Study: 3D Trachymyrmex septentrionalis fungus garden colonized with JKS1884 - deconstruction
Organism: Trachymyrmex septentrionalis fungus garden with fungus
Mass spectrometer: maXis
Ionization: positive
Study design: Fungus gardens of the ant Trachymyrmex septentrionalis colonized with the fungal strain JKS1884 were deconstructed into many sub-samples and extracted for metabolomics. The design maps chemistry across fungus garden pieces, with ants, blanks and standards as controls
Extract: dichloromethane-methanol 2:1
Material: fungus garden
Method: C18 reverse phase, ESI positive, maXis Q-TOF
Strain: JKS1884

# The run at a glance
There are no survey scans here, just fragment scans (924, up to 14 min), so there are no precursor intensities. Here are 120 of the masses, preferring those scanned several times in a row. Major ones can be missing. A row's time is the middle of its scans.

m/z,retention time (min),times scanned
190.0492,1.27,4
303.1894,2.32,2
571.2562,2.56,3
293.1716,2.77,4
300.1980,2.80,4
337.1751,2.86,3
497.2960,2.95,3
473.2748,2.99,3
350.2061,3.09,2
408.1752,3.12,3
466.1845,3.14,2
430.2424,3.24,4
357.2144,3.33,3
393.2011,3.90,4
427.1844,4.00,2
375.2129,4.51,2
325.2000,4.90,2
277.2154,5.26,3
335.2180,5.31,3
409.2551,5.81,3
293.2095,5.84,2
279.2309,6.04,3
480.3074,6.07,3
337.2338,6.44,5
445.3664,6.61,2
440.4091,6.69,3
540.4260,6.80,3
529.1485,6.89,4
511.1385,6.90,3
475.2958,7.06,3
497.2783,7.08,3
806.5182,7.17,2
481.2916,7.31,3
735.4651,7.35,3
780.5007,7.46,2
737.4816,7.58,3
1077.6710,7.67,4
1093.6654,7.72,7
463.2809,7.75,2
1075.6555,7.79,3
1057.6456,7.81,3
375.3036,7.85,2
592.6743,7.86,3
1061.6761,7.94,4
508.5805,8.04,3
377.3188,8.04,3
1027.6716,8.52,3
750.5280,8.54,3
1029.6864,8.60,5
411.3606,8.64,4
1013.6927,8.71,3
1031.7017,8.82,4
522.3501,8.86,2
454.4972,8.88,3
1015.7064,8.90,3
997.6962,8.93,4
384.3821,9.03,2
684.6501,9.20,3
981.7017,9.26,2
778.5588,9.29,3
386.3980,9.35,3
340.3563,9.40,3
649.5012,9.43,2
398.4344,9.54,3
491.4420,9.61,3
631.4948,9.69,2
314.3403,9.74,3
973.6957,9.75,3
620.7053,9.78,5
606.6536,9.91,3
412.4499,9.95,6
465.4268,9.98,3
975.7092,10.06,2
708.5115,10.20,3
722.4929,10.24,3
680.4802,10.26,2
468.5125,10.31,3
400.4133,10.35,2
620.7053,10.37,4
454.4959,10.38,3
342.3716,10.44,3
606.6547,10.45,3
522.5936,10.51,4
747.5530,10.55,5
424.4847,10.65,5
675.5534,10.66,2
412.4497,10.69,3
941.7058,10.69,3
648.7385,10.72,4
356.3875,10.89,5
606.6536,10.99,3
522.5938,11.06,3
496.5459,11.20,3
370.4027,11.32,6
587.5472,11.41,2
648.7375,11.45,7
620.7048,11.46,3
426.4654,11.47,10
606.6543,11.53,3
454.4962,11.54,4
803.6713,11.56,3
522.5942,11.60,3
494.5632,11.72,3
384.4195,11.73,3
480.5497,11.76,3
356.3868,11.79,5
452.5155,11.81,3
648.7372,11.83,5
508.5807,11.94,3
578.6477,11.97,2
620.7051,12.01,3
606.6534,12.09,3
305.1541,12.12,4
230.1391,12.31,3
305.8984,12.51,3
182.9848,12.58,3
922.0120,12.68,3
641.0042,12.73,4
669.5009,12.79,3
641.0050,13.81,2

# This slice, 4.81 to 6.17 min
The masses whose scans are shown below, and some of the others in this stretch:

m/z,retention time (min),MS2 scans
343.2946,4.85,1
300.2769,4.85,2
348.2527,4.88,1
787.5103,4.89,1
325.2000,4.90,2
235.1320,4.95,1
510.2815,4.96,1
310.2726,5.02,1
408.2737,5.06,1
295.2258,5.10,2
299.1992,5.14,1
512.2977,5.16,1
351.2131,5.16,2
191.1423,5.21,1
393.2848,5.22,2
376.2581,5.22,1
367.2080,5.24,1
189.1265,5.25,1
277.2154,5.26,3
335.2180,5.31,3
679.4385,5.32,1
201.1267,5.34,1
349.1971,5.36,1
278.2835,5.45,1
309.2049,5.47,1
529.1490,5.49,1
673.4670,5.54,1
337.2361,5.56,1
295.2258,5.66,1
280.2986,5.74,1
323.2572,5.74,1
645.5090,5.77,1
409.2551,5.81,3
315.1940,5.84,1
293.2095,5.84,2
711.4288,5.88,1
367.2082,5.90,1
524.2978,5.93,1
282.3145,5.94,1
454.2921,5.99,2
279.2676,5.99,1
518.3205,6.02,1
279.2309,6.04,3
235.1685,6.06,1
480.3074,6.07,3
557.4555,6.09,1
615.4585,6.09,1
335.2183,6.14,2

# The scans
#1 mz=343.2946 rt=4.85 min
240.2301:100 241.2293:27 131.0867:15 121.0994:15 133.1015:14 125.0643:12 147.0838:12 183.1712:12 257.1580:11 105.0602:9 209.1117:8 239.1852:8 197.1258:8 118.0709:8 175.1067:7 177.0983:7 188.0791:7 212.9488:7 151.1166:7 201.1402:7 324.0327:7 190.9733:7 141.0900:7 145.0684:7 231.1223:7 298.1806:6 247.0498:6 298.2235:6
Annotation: Composition C19H39N2O3+; not identified further. Likely class: Carboxylic acids and derivatives.
Fragment ions: 240.2301 = C15H30NO+ (C4H9NO2 lost); 175.1067 = C7H15N2O3+ (C12H24 lost); 141.0900 = C8H13O2+; 133.1015 = C10H13+

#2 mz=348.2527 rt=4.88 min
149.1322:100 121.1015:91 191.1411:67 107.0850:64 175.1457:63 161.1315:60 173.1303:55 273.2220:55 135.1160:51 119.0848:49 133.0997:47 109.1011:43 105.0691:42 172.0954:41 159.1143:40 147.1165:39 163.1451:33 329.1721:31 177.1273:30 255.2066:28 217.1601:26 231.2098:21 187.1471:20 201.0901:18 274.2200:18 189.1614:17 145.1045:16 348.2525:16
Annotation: Composition C21H34NO3+; not identified further.
Fragment ions: 348.2525 = precursor; 231.2098 = C17H27+ (C4H7NO3 lost); 187.1471 = C14H19+ (C7H15NO3 lost); 177.1273 = C12H17O+ (C9H17NO2 lost); 172.0954 = C8H14NO3+ (C13H20 lost); 161.1315 = C12H17+ (C9H17NO3 lost); 149.1322 = C11H17+ (C10H17NO3 lost); 147.1165 = C11H15+; 135.1160 = C10H15+; 133.0997 = C10H13+; 121.1015 = C9H13+; 119.0848 = C9H11+; 109.1011 = C8H13+; 107.0850 = C8H11+; 105.0691 = C8H9+

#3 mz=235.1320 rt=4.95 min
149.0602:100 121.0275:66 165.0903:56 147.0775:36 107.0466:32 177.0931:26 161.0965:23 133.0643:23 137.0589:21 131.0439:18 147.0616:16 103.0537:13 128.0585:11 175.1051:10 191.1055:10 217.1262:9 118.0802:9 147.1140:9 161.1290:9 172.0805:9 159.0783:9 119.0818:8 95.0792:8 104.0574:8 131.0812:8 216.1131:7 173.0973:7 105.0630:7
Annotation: Composition C14H19O3+; not identified further.

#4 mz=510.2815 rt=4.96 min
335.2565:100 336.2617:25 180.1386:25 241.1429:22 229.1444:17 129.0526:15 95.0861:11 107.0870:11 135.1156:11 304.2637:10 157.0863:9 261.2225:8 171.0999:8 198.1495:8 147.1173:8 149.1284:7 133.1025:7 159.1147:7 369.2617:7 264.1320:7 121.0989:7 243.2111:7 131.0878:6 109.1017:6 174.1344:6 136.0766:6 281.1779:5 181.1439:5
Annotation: Fragments with one fitting formula: 135.1156 C10H15+, 95.0861 C7H11+.

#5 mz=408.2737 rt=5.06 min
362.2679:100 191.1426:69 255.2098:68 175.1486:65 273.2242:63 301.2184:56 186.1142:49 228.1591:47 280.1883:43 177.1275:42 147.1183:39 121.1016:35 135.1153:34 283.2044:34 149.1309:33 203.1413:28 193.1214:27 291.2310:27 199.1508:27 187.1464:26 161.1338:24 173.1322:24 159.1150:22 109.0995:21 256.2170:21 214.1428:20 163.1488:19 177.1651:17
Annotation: Likely formula C23H37NO5 ([M+H]+, ion C23H38NO5+).
Chance of each structure for C23H37NO5 [M+H]+: C=C1CCC2C(C)(C(=O)O)CCCC2(C)C1CCC(C)CC(=O)NC(C)C(=O)O (in silico), p=0.09; C=C1CCC2C(C)(C(=O)NC(C)C(=O)O)CCCC2(C)C1CCC(C)CC(=O)O (in silico), p=0.03; something else, p=0.88
Fragment ions: 362.2679 = C22H36NO3+ (CH2O2 lost); 291.2310 = C19H31O2+ (C4H7NO3 lost); 283.2044 = C20H27O+; 280.1883 = C16H26NO3+ (C7H12O2 lost); 256.2170 = C19H28+•; 255.2098 = C19H27+ (C4H11NO5 lost); 228.1591 = C12H22NO3+ (C11H16O2 lost); 214.1428 = C11H20NO3+ (C12H18O2 lost); 203.1413 = C14H19O+; 193.1214 = C12H17O2+; 191.1426 = C13H19O+; 187.1464 = C14H19+; 177.1275 = C12H17O+; 173.1322 = C13H17+; 121.1016 = C9H13+

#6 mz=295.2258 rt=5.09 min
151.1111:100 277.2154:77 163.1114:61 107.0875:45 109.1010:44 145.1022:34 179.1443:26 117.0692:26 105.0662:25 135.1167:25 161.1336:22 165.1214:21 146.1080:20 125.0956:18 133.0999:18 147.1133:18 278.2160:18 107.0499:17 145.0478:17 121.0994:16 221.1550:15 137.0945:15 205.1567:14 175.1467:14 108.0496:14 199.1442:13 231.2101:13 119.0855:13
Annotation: Composition C18H31O3+; not identified further.
Fragment ions: 277.2154 = C18H29O2+ (H2O lost); 231.2101 = C17H27+ (CH2O2 + H2O lost); 175.1467 = C13H19+ (C5H12O3 lost); 163.1114 = C11H15O+ (C7H16O2 lost); 151.1111 = C10H15O+ (C8H16O2 lost); 146.1080 = C11H14+•; 135.1167 = C10H15+ (C8H16O3 lost); 133.0999 = C10H13+ (C8H18O3 lost); 125.0956 = C8H13O+ (C10H18O2 lost); 119.0855 = C9H11+ (C9H20O3 lost); 117.0692 = C9H9+; 109.1010 = C8H13+ (C10H18O3 lost)

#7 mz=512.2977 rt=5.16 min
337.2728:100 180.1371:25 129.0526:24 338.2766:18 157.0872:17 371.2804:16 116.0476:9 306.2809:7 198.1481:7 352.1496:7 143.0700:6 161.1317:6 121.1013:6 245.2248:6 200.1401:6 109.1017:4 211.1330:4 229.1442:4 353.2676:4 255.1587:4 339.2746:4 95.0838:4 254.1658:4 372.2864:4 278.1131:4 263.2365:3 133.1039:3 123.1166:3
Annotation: Fragments with one fitting formula: 161.1317 C12H17+, 143.0700 C7H11O3+, 121.1013 C9H13+.

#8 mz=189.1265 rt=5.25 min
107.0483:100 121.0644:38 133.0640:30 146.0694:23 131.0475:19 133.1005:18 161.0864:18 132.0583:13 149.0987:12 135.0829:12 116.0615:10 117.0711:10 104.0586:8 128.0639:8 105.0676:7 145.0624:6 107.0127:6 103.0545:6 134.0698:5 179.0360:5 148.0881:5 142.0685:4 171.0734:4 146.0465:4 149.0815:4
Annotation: Tentative composition C13H17O+. This spectrum alone may not be enough to confirm it.
Fragment ions: 133.1005 = C10H13+ (C3H4O lost); 133.0640 = C9H9O+ (C4H8 lost); 121.0644 = C8H9O+ (C5H8 lost); 116.0615 = C9H8+•; 107.0483 = C7H7O+ (C6H10 lost); 103.0545 = C8H7+ (C5H10O lost)

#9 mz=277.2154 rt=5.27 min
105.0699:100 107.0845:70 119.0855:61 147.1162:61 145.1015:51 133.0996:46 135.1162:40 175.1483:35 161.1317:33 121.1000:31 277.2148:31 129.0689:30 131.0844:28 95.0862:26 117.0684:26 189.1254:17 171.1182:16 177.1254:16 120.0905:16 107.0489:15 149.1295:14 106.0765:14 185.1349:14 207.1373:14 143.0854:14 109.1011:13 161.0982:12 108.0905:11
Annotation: Composition C18H29O2+; not identified further.
Fragment ions: 277.2148 = precursor; 207.1373 = C13H19O2+ (C5H10 lost); 175.1483 = C13H19+ (C5H10O2 lost); 161.1317 = C12H17+ (C6H12O2 lost); 147.1162 = C11H15+ (C7H14O2 lost); 145.1015 = C11H13+ (C7H16O2 lost); 143.0854 = C11H11+; 135.1162 = C10H15+ (C8H14O2 lost); 131.0844 = C10H11+ (C8H18O2 lost); 129.0689 = C10H9+; 121.1000 = C9H13+ (C9H16O2 lost); 119.0855 = C9H11+ (C9H18O2 lost); 109.1011 = C8H13+ (C10H16O2 lost); 107.0845 = C8H11+ (C10H18O2 lost); 107.0489 = C7H7O+ (C11H22O lost); 106.0765 = C8H10+•; 105.0699 = C8H9+ (C10H20O2 lost)

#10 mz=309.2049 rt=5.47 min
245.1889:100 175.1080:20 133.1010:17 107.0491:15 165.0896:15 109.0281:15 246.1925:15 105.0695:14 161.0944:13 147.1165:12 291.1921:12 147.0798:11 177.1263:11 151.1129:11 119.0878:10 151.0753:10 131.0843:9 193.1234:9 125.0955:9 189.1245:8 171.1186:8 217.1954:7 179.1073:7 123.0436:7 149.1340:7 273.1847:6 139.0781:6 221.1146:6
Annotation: Composition C18H29O4+; not identified further.
Fragment ions: 273.1847 = C18H25O2+ (2 H2O lost); 245.1889 = C17H25O+ (CH2O2 + H2O lost); 217.1954 = C16H25+ (C2H4O4 lost); 177.1263 = C12H17O+ (C6H12O3 lost); 165.0896 = C10H13O2+ (C8H16O2 lost); 151.0753 = C9H11O2+ (C9H18O2 lost); 147.1165 = C11H15+ (C7H14O4 lost); 147.0798 = C10H11O+ (C8H18O3 lost); 133.1010 = C10H13+ (C8H16O4 lost); 131.0843 = C10H11+ (C8H18O4 lost); 125.0955 = C8H13O+ (C10H16O3 lost); 123.0436 = C7H7O2+ (C11H22O2 lost); 109.0281 = C6H5O2+; 107.0491 = C7H7O+; 105.0695 = C8H9+

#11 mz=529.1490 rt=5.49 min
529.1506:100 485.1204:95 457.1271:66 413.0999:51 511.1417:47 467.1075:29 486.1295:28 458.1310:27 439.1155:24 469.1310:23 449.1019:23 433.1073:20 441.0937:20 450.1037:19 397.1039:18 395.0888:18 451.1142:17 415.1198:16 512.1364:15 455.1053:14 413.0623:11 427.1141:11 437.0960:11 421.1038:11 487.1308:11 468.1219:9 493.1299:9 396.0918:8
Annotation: Likely formula C30H24O9 ([M+H]+, ion C30H25O9+).
Chance of each structure: Chrysoaphin-sl-1, CC1OC(C)C2OC3=CC(=O)c4c(O)c5c6c7c8c9c(c(O)c1c2c9c3c47)C(=O)CC8(O)OC6C(C)OC5C as [M+H]+, p=0.26; xanthoaphin, CC1OC(C)C2OC3(O)CC(=O)c4c(O)c5c6c7c8c9c(c(O)c1c2c9c3c47)C(=O)CC8(O)OC6C(C)OC5C as [M+H-H2O]+, p=0.12; something else, p=0.62
Fragment ions: 529.1506 = precursor; 486.1295 = C28H22O8+•; 485.1204 = C28H21O8+ (C2H4O lost); 457.1271 = C27H21O7+ (C3H4O2 lost); 451.1142 = C28H19O6+ (C2H6O3 lost); 449.1019 = C28H17O6+; 441.0937 = C26H17O7+ (C4H8O2 lost); 439.1155 = C27H19O6+ (C3H6O3 lost); 433.1073 = C28H17O5+; 427.1141 = C26H19O6+ (C4H6O3 lost); 421.1038 = C27H17O5+ (C3H8O4 lost); 413.0999 = C25H17O6+ (C5H8O3 lost); 413.0623 = C24H13O7+ (C6H12O2 lost); 397.1039 = C25H17O5+ (C5H8O4 lost); 395.0888 = C25H15O5+ (C5H10O4 lost)

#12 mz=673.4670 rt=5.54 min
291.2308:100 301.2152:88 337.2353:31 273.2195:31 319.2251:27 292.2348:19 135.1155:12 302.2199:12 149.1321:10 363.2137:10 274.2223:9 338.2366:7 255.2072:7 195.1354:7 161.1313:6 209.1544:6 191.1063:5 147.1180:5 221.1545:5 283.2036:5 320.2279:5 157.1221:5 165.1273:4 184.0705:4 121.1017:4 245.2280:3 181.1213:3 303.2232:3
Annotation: Composition C40H65O8+; not identified further.
Fragment ions: 363.2137 = C21H31O5+; 337.2353 = C20H33O4+; 319.2251 = C20H31O3+; 301.2152 = C20H29O2+; 291.2308 = C19H31O2+; 283.2036 = C20H27O+; 273.2195 = C19H29O+; 191.1063 = C12H15O2+; 165.1273 = C11H17O+; 161.1313 = C12H17+; 157.1221 = C9H17O2+; 149.1321 = C11H17+; 135.1155 = C10H15+

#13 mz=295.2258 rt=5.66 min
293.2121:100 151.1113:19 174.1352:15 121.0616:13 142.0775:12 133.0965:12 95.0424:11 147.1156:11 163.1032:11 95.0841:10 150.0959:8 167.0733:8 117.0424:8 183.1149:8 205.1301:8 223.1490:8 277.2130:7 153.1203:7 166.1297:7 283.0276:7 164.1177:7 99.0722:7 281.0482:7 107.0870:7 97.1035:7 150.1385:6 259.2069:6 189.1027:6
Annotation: Composition C18H31O3+; not identified further.

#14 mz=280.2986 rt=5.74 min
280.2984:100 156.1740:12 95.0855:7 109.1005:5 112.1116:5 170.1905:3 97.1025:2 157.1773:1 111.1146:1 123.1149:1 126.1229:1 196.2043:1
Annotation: Composition C19H38N+; not identified further.
Fragment ions: 280.2984 = precursor; 196.2043 = C13H26N+ (C6H12 lost); 170.1905 = C11H24N+ (C8H14 lost); 156.1740 = C10H22N+ (C9H16 lost); 112.1116 = C7H14N+ (C12H24 lost); 109.1005 = C8H13+ (C11H25N lost); 95.0855 = C7H11+ (C12H27N lost)

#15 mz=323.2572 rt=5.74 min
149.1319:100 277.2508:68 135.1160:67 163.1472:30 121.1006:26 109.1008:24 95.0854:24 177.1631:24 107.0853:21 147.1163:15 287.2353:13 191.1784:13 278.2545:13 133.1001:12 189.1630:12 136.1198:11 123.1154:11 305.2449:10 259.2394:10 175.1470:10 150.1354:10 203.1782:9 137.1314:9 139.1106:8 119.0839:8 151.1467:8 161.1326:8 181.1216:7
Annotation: Tentative: Imbricatolic Acid (C20H34O3, [M+H]+), C=C1CCC2C(C)(C(=O)O)CCCC2(C)C1CCC(C)CCO, or a close isomer. (Lipids and lipid-like molecules > Prenol lipids).
Fragment ions: 305.2449 = C20H33O2+ (H2O lost); 287.2353 = C20H31O+ (2 H2O lost); 277.2508 = C19H33O+ (CH2O2 lost); 203.1782 = C15H23+ (C5H12O3 lost); 191.1784 = C14H23+ (C6H12O3 lost); 189.1630 = C14H21+ (C6H14O3 lost); 181.1216 = C11H17O2+ (C9H18O lost); 177.1631 = C13H21+ (C7H14O3 lost); 175.1470 = C13H19+ (C7H16O3 lost); 163.1472 = C12H19+ (C8H16O3 lost); 161.1326 = C12H17+ (C8H18O3 lost); 151.1467 = C11H19+ (C9H16O3 lost); 149.1319 = C11H17+ (C9H18O3 lost); 147.1163 = C11H15+ (C9H20O3 lost); 139.1106 = C9H15O+ (C11H20O2 lost); 137.1314 = C10H17+ (C10H18O3 lost); 135.1160 = C10H15+ (C10H20O3 lost); 133.1001 = C10H13+ (C10H22O3 lost); 121.1006 = C9H13+; 109.1008 = C8H13+; 107.0853 = C8H11+; 95.0854 = C7H11+

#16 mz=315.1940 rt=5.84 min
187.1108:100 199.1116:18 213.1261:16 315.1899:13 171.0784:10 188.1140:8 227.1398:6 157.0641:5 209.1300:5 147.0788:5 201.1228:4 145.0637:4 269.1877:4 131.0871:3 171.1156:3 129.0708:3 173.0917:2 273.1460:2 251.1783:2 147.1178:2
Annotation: Level 2: 1,4a-dimethyl-9-oxo-7-propan-2-yl-3,4,10,10a-tetrahydro-2H-phenanthrene-1-carboxylic acid | C20H26O3 | [M+H]+ | C1CCC2(C)c3ccc(C(C)C)cc3C(=O)CC2C1(C)C(=O)O. Compound class: Prenol lipids.
Fragment ions: 269.1877 = C19H25O+ (CH2O2 lost); 251.1783 = C19H23+ (CH2O2 + H2O lost); 213.1261 = C15H17O+ (C5H10O2 lost); 199.1116 = C14H15O+ (C6H12O2 lost); 187.1108 = C13H15O+ (C7H12O2 lost); 171.1156 = C13H15+ (C7H12O3 lost); 157.0641 = C11H9O+ (C9H18O2 lost); 145.0637 = C10H9O+ (C10H18O2 lost)

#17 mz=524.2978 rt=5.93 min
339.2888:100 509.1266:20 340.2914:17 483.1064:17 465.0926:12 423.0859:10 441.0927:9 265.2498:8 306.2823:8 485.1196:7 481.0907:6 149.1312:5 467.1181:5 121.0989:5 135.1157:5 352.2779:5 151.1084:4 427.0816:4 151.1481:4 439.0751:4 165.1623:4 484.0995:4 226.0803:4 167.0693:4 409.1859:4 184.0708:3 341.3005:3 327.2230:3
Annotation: Composition C24H47NO9P+; not identified further. Likely class: Glycerophospholipids.
Fragment ions: 339.2888 = C21H39O3+ (C3H8NO6P lost); 151.1481 = C11H19+; 149.1312 = C11H17+; 135.1157 = C10H15+

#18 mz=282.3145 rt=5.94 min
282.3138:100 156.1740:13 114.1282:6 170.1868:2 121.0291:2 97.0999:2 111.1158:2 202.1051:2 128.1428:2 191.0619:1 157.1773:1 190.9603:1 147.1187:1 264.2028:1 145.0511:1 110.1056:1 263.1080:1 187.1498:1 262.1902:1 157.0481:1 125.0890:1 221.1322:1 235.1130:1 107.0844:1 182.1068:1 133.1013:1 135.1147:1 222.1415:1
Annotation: Composition C19H40N+; not identified further.
Fragment ions: 282.3138 = precursor; 156.1740 = C10H22N+ (C9H18 lost); 128.1428 = C8H18N+ (C11H22 lost); 114.1282 = C7H16N+ (C12H24 lost); 111.1158 = C8H15+ (C11H25N lost); 97.0999 = C7H13+ (C12H27N lost)

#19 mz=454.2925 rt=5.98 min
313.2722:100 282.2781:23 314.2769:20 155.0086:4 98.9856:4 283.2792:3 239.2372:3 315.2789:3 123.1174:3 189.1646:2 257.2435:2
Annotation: lysophosphatidylethanolamine; LPE 16:0; C21H44NO7P; [M+H]+.
Fragment ions: 313.2722 = C19H37O3+ (C2H8NO4P lost); 282.2781 = C18H36NO+ (C3H9O6P lost)

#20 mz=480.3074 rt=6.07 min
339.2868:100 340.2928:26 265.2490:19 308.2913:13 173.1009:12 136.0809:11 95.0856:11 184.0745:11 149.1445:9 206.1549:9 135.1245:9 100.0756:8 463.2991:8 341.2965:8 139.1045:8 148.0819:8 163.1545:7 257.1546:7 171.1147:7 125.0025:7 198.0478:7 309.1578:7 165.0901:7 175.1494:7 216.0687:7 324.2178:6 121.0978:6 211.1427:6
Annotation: Composition C23H47NO7P+; not identified further. Likely class: Glycerophospholipids.
Fragment ions: 339.2868 = C21H39O3+ (C2H8NO4P lost); 165.0901 = C10H13O2+; 100.0756 = C5H10NO+; 95.0856 = C7H11+

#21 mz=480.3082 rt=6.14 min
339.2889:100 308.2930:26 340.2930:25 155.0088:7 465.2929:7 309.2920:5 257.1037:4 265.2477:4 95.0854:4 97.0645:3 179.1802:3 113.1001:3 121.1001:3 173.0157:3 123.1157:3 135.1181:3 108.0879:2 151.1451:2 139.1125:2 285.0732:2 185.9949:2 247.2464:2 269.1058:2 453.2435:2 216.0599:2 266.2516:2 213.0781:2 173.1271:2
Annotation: Fragments are those of a lysophosphatidylethanolamine. Mass fits LPE 18:1, C23H46NO7P, as [M+H]+. The chain is known only by its carbons and double bonds.
Fragment ions: 339.2889 = C21H39O3+ (C2H8NO4P lost); 308.2930 = C20H38NO+ (C3H9O6P lost)

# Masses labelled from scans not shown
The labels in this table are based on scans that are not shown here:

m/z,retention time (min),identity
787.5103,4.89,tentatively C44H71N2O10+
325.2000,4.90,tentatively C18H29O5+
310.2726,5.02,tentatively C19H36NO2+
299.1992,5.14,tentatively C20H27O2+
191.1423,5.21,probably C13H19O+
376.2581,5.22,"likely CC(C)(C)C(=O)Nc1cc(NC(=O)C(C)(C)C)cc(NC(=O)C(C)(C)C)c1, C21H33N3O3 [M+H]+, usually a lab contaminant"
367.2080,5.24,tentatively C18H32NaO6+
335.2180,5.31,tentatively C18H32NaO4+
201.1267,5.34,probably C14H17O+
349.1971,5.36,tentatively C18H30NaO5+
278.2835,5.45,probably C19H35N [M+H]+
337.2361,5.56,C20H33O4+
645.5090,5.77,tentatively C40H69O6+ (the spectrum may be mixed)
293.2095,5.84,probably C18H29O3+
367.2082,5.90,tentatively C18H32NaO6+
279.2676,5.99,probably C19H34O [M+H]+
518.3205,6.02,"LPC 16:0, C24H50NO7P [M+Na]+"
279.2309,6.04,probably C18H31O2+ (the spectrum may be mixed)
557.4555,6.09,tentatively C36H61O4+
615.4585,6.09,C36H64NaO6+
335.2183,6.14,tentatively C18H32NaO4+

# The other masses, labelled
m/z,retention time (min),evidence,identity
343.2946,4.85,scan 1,C19H39N2O3+
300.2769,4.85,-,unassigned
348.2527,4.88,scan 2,C21H34NO3+
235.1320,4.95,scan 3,probably C14H19O3+
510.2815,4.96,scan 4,unassigned
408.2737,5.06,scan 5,probably C23H37NO5 [M+H]+
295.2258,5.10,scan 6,C18H31O3+
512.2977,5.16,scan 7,unassigned
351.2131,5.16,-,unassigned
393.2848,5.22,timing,"probably [M+NH4]+ of the molecule that gives 376.2581 (C21H33N3O3), usually a lab contaminant"
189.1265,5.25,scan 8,tentatively C13H17O+
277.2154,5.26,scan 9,C18H29O2+
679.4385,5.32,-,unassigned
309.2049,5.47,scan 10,C18H29O4+
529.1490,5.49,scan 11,probably C30H24O9 [M+H]+
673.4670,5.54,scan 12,C40H65O8+
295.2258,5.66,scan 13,probably C18H31O3+
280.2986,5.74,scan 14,C19H38N+
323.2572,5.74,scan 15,"tentatively Imbricatolic Acid or an isomer, C20H34O3 [M+H]+"
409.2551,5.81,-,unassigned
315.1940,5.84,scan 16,"putatively 1,4a-dimethyl-9-oxo-7-propan-2-yl-3,4,10,10a-tetrahydro-2H-phenanthrene-1-carboxylic acid, C20H26O3 [M+H]+"
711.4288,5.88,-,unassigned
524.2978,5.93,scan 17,C24H47NO9P+
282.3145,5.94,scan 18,C19H40N+
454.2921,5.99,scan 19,"LPE 16:0, C21H44NO7P [M+H]+"
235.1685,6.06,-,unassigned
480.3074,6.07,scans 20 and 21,"LPE 18:1, C23H46NO7P [M+H]+"

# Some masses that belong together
- At 5.22 min, 2 masses probably come from one molecule, likely CC(C)(C)C(=O)Nc1cc(NC(=O)C(C)(C)C)cc(NC(=O)C(C)(C)C)c1 (C21H33N3O3), usually a lab contaminant: 376.2581 [M+H]+ and 393.2848 [M+NH4]+.